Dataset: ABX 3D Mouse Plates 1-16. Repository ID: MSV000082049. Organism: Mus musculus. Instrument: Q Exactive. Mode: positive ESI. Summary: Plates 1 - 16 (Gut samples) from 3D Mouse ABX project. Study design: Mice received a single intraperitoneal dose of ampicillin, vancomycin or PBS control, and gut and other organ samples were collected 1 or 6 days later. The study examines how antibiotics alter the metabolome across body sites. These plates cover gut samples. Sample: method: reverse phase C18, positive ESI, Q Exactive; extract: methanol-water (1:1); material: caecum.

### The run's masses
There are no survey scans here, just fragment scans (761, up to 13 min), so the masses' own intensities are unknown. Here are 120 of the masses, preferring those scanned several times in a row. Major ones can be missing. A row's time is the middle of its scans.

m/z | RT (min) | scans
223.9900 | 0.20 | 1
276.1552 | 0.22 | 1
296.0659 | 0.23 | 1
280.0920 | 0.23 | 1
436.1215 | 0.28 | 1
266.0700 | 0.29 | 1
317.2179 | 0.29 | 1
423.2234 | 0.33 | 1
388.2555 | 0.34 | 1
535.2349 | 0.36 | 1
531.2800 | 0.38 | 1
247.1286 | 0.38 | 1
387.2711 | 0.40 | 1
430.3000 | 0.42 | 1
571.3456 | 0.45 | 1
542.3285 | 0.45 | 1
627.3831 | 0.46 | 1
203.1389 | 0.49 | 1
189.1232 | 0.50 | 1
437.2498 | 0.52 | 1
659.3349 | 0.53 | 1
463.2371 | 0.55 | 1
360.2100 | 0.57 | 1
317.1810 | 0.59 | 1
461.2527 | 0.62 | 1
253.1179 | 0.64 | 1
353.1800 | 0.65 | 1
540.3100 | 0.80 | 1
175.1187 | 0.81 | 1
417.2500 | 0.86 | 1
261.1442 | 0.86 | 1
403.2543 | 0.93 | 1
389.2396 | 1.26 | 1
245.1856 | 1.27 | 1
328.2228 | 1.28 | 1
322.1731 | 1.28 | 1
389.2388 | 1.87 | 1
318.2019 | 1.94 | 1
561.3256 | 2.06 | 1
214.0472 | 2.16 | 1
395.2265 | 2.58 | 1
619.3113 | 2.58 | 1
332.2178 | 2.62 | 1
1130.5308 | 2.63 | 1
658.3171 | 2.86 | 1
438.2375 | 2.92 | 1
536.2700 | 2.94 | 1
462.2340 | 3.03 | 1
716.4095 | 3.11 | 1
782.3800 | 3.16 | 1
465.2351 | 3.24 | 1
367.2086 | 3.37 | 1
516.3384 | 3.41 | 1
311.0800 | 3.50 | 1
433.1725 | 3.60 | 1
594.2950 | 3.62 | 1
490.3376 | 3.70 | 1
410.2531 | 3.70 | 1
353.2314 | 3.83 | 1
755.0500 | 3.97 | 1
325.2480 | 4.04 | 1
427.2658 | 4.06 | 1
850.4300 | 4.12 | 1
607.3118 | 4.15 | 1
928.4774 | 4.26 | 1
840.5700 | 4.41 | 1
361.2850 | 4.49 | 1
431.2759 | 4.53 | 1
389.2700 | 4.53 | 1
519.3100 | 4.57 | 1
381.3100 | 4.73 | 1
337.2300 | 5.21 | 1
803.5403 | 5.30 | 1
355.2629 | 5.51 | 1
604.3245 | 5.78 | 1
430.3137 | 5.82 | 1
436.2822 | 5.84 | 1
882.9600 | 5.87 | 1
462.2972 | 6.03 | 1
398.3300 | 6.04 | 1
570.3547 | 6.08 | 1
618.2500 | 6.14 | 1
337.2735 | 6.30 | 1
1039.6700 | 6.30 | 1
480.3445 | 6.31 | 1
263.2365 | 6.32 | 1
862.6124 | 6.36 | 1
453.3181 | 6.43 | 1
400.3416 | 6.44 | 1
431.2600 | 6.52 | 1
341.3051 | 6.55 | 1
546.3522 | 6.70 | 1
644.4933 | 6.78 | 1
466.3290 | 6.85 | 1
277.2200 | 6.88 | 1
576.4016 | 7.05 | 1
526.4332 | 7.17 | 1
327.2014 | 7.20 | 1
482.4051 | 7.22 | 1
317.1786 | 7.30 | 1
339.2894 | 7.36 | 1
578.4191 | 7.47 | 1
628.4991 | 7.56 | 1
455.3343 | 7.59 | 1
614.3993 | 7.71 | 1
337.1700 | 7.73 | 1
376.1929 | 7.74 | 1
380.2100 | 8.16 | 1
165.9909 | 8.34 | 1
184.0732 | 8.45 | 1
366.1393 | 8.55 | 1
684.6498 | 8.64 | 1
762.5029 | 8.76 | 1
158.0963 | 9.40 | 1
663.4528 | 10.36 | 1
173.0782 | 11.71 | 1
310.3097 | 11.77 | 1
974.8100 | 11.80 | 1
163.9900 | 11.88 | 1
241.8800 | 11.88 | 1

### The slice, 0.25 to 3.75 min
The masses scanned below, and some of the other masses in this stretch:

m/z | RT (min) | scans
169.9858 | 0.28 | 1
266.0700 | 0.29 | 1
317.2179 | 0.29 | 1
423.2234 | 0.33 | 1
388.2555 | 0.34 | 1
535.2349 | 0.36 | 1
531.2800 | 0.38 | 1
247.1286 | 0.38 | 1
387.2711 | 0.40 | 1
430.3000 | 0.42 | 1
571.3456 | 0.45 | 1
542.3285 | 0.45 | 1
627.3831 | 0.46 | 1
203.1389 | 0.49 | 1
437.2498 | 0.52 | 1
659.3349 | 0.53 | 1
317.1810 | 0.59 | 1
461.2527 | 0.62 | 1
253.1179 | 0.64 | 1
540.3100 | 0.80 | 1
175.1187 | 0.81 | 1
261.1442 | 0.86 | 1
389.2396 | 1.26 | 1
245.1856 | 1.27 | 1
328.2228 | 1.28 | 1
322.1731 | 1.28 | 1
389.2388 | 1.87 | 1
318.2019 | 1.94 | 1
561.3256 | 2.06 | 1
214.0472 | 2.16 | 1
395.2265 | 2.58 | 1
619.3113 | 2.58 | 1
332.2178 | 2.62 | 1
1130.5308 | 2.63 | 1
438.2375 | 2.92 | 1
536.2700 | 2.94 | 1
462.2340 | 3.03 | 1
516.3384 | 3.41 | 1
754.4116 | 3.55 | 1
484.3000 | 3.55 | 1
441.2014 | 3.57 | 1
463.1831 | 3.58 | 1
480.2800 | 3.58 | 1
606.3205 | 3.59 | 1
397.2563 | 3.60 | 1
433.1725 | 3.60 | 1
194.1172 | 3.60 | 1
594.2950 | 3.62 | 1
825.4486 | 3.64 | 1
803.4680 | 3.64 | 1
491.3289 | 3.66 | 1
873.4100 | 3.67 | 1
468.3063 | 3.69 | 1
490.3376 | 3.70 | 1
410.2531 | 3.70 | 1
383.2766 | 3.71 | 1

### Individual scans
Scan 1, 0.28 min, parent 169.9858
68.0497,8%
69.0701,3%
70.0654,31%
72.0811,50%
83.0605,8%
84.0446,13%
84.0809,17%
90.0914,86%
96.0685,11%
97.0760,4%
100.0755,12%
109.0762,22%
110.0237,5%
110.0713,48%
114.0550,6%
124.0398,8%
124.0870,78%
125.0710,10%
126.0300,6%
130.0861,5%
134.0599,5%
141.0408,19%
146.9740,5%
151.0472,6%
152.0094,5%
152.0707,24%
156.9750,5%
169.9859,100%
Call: No confident formula. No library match.

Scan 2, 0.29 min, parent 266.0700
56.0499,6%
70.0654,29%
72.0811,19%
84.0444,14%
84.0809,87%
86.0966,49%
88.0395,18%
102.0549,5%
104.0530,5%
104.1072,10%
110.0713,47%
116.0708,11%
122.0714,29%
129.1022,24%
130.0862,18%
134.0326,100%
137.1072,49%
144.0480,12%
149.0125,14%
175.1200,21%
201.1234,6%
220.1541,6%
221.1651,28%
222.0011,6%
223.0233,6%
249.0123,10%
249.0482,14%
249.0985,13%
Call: Fragments with one fitting formula: 130.0862 C6H12NO2+, 122.0714 C6H8N3+, 116.0708 C5H10NO2+, 110.0713 C5H8N3+, 104.1072 C5H14NO+, 102.0549 C4H8NO2+, 88.0395 C3H6NO2+, 86.0966 C5H12N+, 84.0809 C5H10N+, 84.0444 C4H6NO+, 72.0811 C4H10N+, 70.0654 C4H8N+, 56.0499 C3H6N+. Often a marker: 110.0713 (histidine immonium), 86.0966 (leucine or isoleucine immonium), 84.0809 (lysine or pipecolate immonium); isomers are possible. No confident formula. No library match.

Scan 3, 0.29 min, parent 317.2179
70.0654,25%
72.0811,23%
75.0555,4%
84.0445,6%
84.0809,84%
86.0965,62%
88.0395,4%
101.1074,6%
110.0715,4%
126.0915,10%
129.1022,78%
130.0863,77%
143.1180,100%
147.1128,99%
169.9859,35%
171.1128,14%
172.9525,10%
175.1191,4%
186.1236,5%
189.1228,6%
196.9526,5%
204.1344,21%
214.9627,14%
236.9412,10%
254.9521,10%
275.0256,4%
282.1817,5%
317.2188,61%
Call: C14H29N4O4+; most likely C14H28N4O4 as [M+H]+. No structure assigned. Estimated probability 0.99. Class: Polypeptides.
Assigned peaks:
317.2188: precursor
282.1817: C14H24N3O3+
204.1344: C8H18N3O3+
189.1228: C8H17N2O3+
186.1236: C8H16N3O2+
175.1191: C6H15N4O2+
171.1128: C8H15N2O2+
147.1128: C6H15N2O2+
143.1180: C7H15N2O+
130.0863: C6H12NO2+
129.1022: C6H13N2O+
126.0915: C7H12NO+
110.0715: C5H8N3+
101.1074: C5H13N2+
88.0395: C3H6NO2+
86.0965: C5H12N+
84.0809: C5H10N+
84.0445: C4H6NO+
75.0555: C2H7N2O+
72.0811: C4H10N+
70.0654: C4H8N+
Structure candidates for C14H28N4O4 [M+H]+, most likely first:
0.09 leucylglycyllysine, CC(C)CC(N)C(=O)NCC(=O)NC(CCCCN)C(=O)O
0.07 isoleucylglycyllysine, CCC(C)C(N)C(=O)NCC(=O)NC(CCCCN)C(=O)O
0.04 glycylisoleucyllysine, CCC(C)C(NC(=O)CN)C(=O)NC(CCCCN)C(=O)O
0.80 something else

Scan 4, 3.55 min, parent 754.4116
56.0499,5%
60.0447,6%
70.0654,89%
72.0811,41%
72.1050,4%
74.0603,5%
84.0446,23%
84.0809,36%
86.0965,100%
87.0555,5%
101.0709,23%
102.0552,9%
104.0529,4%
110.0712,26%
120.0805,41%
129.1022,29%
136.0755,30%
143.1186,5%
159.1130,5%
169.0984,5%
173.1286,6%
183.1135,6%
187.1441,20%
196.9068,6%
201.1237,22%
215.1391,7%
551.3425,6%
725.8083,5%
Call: C36H57N7NaO9+; most likely C36H57N7O9 as [M+Na]+. No structure assigned. This ion alone may not settle the call. Estimated probability 0.81.
Assigned peaks:
215.1391: C10H19N2O3+
201.1237: C9H17N2O3+
187.1441: C9H19N2O2+
173.1286: C8H17N2O2+
159.1130: C7H15N2O2+
143.1186: C7H15N2O+
136.0755: C8H10NO+
129.1022: C6H13N2O+
120.0805: C8H10N+
110.0712: C5H8N3+
102.0552: C4H8NO2+
101.0709: C4H9N2O+
87.0555: C3H7N2O+
86.0965: C5H12N+
84.0809: C5H10N+
84.0446: C4H6NO+
74.0603: C3H8NO+
72.0811: C4H10N+
70.0654: C4H8N+
60.0447: C2H6NO+
56.0499: C3H6N+

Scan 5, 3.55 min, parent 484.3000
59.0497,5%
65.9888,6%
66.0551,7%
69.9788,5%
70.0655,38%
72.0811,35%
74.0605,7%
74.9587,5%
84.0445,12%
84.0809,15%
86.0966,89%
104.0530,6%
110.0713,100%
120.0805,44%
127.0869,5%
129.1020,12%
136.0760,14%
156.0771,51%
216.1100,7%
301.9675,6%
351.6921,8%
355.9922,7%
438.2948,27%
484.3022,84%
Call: Tentative composition C24H42N3O7+. A better scan would help confirm this. Estimated probability 0.55.
Assigned peaks:
484.3022: precursor
438.2948: C23H40N3O5+
156.0771: C6H10N3O2+
136.0760: C8H10NO+
129.1020: C6H13N2O+
127.0869: C6H11N2O+
120.0805: C8H10N+
110.0713: C5H8N3+
86.0966: C5H12N+
84.0809: C5H10N+
84.0445: C4H6NO+
74.0605: C3H8NO+
72.0811: C4H10N+
70.0655: C4H8N+
59.0497: C3H7O+

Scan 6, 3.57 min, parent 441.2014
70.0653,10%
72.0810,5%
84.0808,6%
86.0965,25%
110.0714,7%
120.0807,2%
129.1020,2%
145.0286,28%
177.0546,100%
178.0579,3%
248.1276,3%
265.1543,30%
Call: Formula C24H28N2O6, ion [M+H]+. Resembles Diferuloyl putrescine (COc1cc(C=CC(=O)NCCCCNC(=O)C=Cc2ccc(O)c(OC)c2)ccc1O) but not peak for peak; possibly an isomer. Belongs to Benzenoids / Phenols.
Assigned peaks:
265.1543: C14H21N2O3+
248.1276: C14H18NO3+
177.0546: C10H9O3+
145.0286: C9H5O2+

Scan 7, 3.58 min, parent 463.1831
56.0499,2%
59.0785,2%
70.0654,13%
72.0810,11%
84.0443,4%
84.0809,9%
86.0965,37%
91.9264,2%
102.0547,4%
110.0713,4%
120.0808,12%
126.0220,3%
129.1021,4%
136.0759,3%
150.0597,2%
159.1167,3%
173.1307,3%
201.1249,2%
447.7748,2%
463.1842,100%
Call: Elutes with scan 6, and together they fit one molecule, C24H28N2O6, as [M+H]+ there and [M+Na]+ here. [M+Na]+ of C24H28N2O6; best candidate, uncertain: Diferuloyl putrescine, COc1cc(C=CC(=O)NCCCCNC(=O)C=Cc2ccc(O)c(OC)c2)ccc1O. Estimated probability 0.66. Class: Cinnamic acids and derivatives.
Assigned peaks:
463.1842: precursor
201.1249: C12H18NaO+
159.1167: C12H15+
136.0759: C8H10NO+
129.1021: C6H13N2O+
120.0808: C8H10N+
102.0547: C4H8NO2+
86.0965: C5H12N+
84.0809: C5H10N+
84.0443: C4H6NO+
72.0810: C4H10N+
70.0654: C4H8N+
56.0499: C3H6N+
Structure candidates for C24H28N2O6 [M+Na]+, most likely first:
0.66 Diferuloyl putrescine, COc1cc(C=CC(=O)NCCCCNC(=O)C=Cc2ccc(O)c(OC)c2)ccc1O
0.05 COc1ccc(C=CC(=O)NCCCCNC(=O)C=Cc2ccc(OC)c(O)c2)cc1O
0.29 something else

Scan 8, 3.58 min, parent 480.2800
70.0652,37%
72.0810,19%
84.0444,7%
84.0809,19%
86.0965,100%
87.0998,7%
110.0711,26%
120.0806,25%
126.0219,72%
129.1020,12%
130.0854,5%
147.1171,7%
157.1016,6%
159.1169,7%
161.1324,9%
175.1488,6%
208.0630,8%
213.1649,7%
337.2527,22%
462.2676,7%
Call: Fragments with one fitting formula: 161.1324 C12H17+, 159.1169 C12H15+, 157.1016 C12H13+, 147.1171 C11H15+, 129.1020 C6H13N2O+, 120.0806 C8H10N+, 110.0711 C5H8N3+, 86.0965 C5H12N+, 84.0809 C5H10N+, 84.0444 C4H6NO+, 72.0810 C4H10N+, 70.0652 C4H8N+. Often a marker: 120.0806 (phenylalanine immonium), 110.0711 (histidine immonium), 86.0965 (leucine or isoleucine immonium); isomers are possible. No confident formula. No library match.

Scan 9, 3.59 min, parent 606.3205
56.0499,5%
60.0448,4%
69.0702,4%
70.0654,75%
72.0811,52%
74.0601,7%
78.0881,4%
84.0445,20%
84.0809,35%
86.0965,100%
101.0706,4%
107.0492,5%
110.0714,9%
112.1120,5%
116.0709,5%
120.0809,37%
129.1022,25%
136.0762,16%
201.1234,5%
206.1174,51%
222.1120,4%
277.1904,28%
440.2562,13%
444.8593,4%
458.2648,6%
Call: Fragments with one fitting formula: 136.0762 C8H10NO+, 129.1022 C6H13N2O+, 120.0809 C8H10N+, 110.0714 C5H8N3+, 107.0492 C7H7O+, 86.0965 C5H12N+, 84.0809 C5H10N+, 84.0445 C4H6NO+, 74.0601 C3H8NO+, 72.0811 C4H10N+, 70.0654 C4H8N+, 56.0499 C3H6N+. Often a marker: 136.0762 (tyrosine immonium), 120.0809 (phenylalanine immonium), 86.0965 (leucine or isoleucine immonium); isomers are possible. Candidate ion formulas, none certain: C31H48N3O7S+, score 0.27. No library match.

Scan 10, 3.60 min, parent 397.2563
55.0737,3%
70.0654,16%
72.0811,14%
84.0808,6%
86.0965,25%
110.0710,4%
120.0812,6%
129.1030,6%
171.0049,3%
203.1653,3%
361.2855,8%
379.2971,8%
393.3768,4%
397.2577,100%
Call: Fragments with one fitting formula: 120.0812 C8H10N+, 110.0710 C5H8N3+, 86.0965 C5H12N+, 84.0808 C5H10N+, 72.0811 C4H10N+, 70.0654 C4H8N+. Often a marker: 120.0812 (phenylalanine immonium), 110.0710 (histidine immonium), 86.0965 (leucine or isoleucine immonium); isomers are possible. No confident formula. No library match.

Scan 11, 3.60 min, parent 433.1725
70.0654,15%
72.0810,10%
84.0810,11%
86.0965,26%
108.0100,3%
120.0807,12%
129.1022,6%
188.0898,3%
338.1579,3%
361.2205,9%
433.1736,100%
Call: Tentative composition C23H26N2NaO5+. A better scan would help confirm this. Estimated probability 0.70.
Assigned peaks:
433.1736: precursor
188.0898: C6H15NNaO4+
129.1022: C6H13N2O+
120.0807: C8H10N+
86.0965: C5H12N+
84.0810: C5H10N+
72.0810: C4H10N+
70.0654: C4H8N+

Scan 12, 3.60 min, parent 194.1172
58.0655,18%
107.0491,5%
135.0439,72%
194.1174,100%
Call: [M]+ of C11H16NO2; best candidate, uncertain: (4-carboxyphenyl)methyl-trimethylazanium, C[N+](C)(C)Cc1ccc(C(=O)O)cc1. Estimated probability 0.58.
Assigned peaks:
194.1174: precursor
135.0439: C8H7O2+
107.0491: C7H7O+
58.0655: C3H8N+
Structure candidates for C11H16NO2 [M]+, most likely first:
0.58 (4-carboxyphenyl)methyl-trimethylazanium, C[N+](C)(C)Cc1ccc(C(=O)O)cc1
0.06 (3-carboxyphenyl)methyl-trimethylazanium, C[N+](C)(C)Cc1cccc(C(=O)O)c1
0.36 something else

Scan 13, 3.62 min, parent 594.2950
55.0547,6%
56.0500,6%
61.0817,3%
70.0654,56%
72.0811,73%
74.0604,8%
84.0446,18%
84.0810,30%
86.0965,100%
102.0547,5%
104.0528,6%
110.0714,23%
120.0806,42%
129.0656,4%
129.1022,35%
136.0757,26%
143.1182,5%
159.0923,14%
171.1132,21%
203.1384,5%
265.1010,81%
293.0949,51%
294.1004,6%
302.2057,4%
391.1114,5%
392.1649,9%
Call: Fragments with one fitting formula: 171.1132 C8H15N2O2+, 159.0923 C10H11N2+, 143.1182 C7H15N2O+, 136.0757 C8H10NO+, 129.1022 C6H13N2O+, 120.0806 C8H10N+, 110.0714 C5H8N3+, 102.0547 C4H8NO2+, 86.0965 C5H12N+, 84.0810 C5H10N+, 84.0446 C4H6NO+, 74.0604 C3H8NO+, 72.0811 C4H10N+, 70.0654 C4H8N+, 56.0500 C3H6N+, 55.0547 C4H7+. Often a marker: 136.0757 (tyrosine immonium), 120.0806 (phenylalanine immonium), 110.0714 (histidine immonium); isomers are possible. Candidate ion formulas, none certain: C36H40N3O5+, score 0.13. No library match.

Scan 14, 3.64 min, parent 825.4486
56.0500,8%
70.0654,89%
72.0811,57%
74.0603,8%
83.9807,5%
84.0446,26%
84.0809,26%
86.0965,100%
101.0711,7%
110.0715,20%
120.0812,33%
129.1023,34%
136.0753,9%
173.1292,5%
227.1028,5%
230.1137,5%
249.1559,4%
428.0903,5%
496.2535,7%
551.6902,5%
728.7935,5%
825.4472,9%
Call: Tentative composition C41H61N8O10+. A better scan would help confirm this. Estimated probability 0.74.
Assigned peaks:
825.4472: precursor
249.1559: C9H21N4O4+
230.1137: C9H16N3O4+
227.1028: C10H15N2O4+
173.1292: C8H17N2O2+
136.0753: C8H10NO+
129.1023: C6H13N2O+
120.0812: C8H10N+
110.0715: C5H8N3+
101.0711: C4H9N2O+
86.0965: C5H12N+
84.0809: C5H10N+
84.0446: C4H6NO+
74.0603: C3H8NO+
72.0811: C4H10N+
70.0654: C4H8N+
56.0500: C3H6N+

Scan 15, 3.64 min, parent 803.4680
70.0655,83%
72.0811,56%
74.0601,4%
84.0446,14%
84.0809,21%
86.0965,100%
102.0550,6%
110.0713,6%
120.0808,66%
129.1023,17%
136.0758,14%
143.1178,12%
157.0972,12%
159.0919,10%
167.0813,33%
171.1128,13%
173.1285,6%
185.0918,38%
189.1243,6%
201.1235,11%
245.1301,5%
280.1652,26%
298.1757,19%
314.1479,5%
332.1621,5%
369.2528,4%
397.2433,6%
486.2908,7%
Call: Fragments with one fitting formula: 173.1285 C8H17N2O2+, 171.1128 C8H15N2O2+, 167.0813 C8H11N2O2+, 159.0919 C10H11N2+, 157.0972 C7H13N2O2+, 143.1178 C7H15N2O+, 136.0758 C8H10NO+, 129.1023 C6H13N2O+, 120.0808 C8H10N+, 110.0713 C5H8N3+, 102.0550 C4H8NO2+, 86.0965 C5H12N+, 84.0809 C5H10N+, 84.0446 C4H6NO+, 72.0811 C4H10N+, 70.0655 C4H8N+. Often a marker: 120.0808 (phenylalanine immonium), 86.0965 (leucine or isoleucine immonium), 84.0809 (lysine or pipecolate immonium); isomers are possible. No confident formula. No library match.

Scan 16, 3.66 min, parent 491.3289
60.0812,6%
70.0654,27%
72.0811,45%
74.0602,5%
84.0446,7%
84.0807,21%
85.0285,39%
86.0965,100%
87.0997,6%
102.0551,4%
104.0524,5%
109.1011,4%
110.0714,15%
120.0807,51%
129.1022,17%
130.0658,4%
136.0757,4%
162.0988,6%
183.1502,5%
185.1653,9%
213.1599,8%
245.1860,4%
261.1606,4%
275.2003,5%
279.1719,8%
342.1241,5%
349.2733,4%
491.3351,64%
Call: Fragments with one fitting formula: 129.1022 C6H13N2O+, 120.0807 C8H10N+, 110.0714 C5H8N3+, 86.0965 C5H12N+, 85.0285 C4H5O2+, 84.0807 C5H10N+, 84.0446 C4H6NO+, 72.0811 C4H10N+, 70.0654 C4H8N+, 60.0812 C3H10N+. Often a marker: 120.0807 (phenylalanine immonium), 110.0714 (histidine immonium), 86.0965 (leucine or isoleucine immonium); isomers are possible. No confident formula. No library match.

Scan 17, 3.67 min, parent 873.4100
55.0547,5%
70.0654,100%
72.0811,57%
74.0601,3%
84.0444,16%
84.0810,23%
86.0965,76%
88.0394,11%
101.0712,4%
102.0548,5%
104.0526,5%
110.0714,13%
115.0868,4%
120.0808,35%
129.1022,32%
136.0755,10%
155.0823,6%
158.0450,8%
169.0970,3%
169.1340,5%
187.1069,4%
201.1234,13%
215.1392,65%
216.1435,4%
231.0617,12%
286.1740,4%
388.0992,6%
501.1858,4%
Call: Tentative composition C42H58N8NaO11+. This ion alone may not settle the call. Estimated probability 0.77.
Assigned peaks:
215.1392: C10H19N2O3+
201.1234: C9H17N2O3+
169.1340: C9H17N2O+
158.0450: C6H8NO4+
136.0755: C8H10NO+
129.1022: C6H13N2O+
120.0808: C8H10N+
115.0868: C5H11N2O+
110.0714: C5H8N3+
102.0548: C4H8NO2+
101.0712: C4H9N2O+
88.0394: C3H6NO2+
86.0965: C5H12N+
84.0810: C5H10N+
84.0444: C4H6NO+
72.0811: C4H10N+
70.0654: C4H8N+
55.0547: C4H7+

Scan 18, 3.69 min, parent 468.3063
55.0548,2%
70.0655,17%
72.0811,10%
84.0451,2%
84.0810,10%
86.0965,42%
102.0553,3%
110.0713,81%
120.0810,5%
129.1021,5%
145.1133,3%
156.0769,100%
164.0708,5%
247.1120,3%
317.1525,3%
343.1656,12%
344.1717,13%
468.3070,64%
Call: Tentative composition C24H42N3O6+. A better scan would help confirm this. Estimated probability 0.75.
Assigned peaks:
468.3070: precursor
164.0708: C9H10NO2+
156.0769: C6H10N3O2+
129.1021: C6H13N2O+
120.0810: C8H10N+
110.0713: C5H8N3+
86.0965: C5H12N+
84.0810: C5H10N+
72.0811: C4H10N+
70.0655: C4H8N+

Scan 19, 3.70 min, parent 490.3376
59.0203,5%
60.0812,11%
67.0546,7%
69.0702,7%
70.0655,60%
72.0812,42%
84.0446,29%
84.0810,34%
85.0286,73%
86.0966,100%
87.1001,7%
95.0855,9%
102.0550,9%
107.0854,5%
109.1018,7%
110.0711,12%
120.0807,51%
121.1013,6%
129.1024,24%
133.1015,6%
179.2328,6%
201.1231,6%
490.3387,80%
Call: Tentatively the lipid CAR 18:1;O4 (C25H47NO8, [M+H]+). A better scan would help confirm this. Estimated probability 0.82.
Assigned peaks:
490.3387: precursor
133.1015: C10H13+
121.1013: C9H13+
120.0807: C8H10N+
109.1018: C8H13+
107.0854: C8H11+
102.0550: C4H8NO2+
95.0855: C7H11+
86.0966: C5H12N+
85.0286: C4H5O2+
84.0810: C5H10N+
84.0446: C4H6NO+
72.0812: C4H10N+
70.0655: C4H8N+
69.0702: C5H9+
67.0546: C5H7+
60.0812: C3H10N+

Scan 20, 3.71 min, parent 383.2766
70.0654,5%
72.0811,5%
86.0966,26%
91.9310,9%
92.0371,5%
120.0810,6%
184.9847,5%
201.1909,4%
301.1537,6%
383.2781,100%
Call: Fragments with one fitting formula: 120.0810 C8H10N+, 86.0966 C5H12N+, 72.0811 C4H10N+, 70.0654 C4H8N+. Often a marker: 120.0810 (phenylalanine immonium), 86.0966 (leucine or isoleucine immonium), 70.0654 (proline immonium); isomers are possible. No confident formula. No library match.

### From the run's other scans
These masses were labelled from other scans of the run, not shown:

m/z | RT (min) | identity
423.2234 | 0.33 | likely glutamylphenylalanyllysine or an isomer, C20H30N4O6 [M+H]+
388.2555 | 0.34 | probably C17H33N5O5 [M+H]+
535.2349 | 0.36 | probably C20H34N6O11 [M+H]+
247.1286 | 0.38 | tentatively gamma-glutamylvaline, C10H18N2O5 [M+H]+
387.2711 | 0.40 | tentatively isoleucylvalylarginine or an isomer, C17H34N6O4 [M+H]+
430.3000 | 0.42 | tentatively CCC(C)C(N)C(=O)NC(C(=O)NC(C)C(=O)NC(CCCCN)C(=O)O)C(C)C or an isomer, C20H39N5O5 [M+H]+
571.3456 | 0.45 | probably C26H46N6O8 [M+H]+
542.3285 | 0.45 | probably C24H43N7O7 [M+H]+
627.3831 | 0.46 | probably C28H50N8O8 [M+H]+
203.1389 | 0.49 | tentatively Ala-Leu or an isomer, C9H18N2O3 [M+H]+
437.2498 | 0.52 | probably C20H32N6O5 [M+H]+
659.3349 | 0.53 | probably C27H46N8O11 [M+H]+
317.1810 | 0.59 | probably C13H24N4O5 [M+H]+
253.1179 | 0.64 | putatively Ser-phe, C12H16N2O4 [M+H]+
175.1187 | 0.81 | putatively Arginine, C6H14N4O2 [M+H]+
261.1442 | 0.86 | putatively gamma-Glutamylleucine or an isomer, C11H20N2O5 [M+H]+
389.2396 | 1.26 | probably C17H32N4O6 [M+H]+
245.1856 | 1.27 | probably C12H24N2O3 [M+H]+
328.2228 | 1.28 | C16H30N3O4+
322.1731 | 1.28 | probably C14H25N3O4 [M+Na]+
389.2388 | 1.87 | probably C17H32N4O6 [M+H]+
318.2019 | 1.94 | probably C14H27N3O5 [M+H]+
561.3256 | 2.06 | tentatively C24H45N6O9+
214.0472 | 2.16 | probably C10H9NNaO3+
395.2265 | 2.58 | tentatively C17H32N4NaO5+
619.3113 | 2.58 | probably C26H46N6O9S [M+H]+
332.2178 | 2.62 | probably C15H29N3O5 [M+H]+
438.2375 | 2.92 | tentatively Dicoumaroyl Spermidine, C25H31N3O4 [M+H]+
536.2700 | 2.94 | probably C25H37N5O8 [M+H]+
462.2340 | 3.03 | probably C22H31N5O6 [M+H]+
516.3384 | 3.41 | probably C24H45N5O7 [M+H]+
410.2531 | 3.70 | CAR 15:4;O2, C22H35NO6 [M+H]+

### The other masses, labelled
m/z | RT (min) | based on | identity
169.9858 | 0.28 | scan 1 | unassigned
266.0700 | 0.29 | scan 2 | unassigned
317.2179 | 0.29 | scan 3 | probably C14H28N4O4 [M+H]+
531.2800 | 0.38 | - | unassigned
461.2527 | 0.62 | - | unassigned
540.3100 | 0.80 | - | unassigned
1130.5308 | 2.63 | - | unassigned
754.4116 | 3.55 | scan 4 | probably C36H57N7O9 [M+Na]+
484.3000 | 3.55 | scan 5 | tentatively C24H42N3O7+
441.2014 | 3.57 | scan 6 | tentatively Diferuloyl putrescine or an isomer, C24H28N2O6 [M+H]+
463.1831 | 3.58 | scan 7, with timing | probably [M+Na]+ of the molecule that gives 441.2014 (tentatively Diferuloyl putrescine or an isomer)
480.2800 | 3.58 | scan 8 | unassigned
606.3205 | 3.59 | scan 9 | unassigned
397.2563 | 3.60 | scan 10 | unassigned
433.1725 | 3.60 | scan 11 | tentatively C23H26N2NaO5+
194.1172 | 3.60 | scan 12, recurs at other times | tentatively (4-carboxyphenyl)methyl-trimethylazanium, C11H16NO2 [M]+, usually a lab contaminant (perhaps background, or a peak's tail)
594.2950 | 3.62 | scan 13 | unassigned
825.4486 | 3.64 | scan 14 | tentatively C41H61N8O10+
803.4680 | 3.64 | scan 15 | unassigned
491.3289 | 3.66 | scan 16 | unassigned
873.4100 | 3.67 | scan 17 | tentatively C42H58N8NaO11+
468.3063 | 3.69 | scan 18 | tentatively C24H42N3O6+
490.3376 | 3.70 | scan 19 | tentatively CAR 18:1;O4, C25H47NO8 [M+H]+
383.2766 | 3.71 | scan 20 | unassigned

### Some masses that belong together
- At 3.57 min, 2 masses probably come from one molecule, tentatively Diferuloyl putrescine or an isomer (C24H28N2O6): 441.2014 [M+H]+ and 463.1831 [M+Na]+.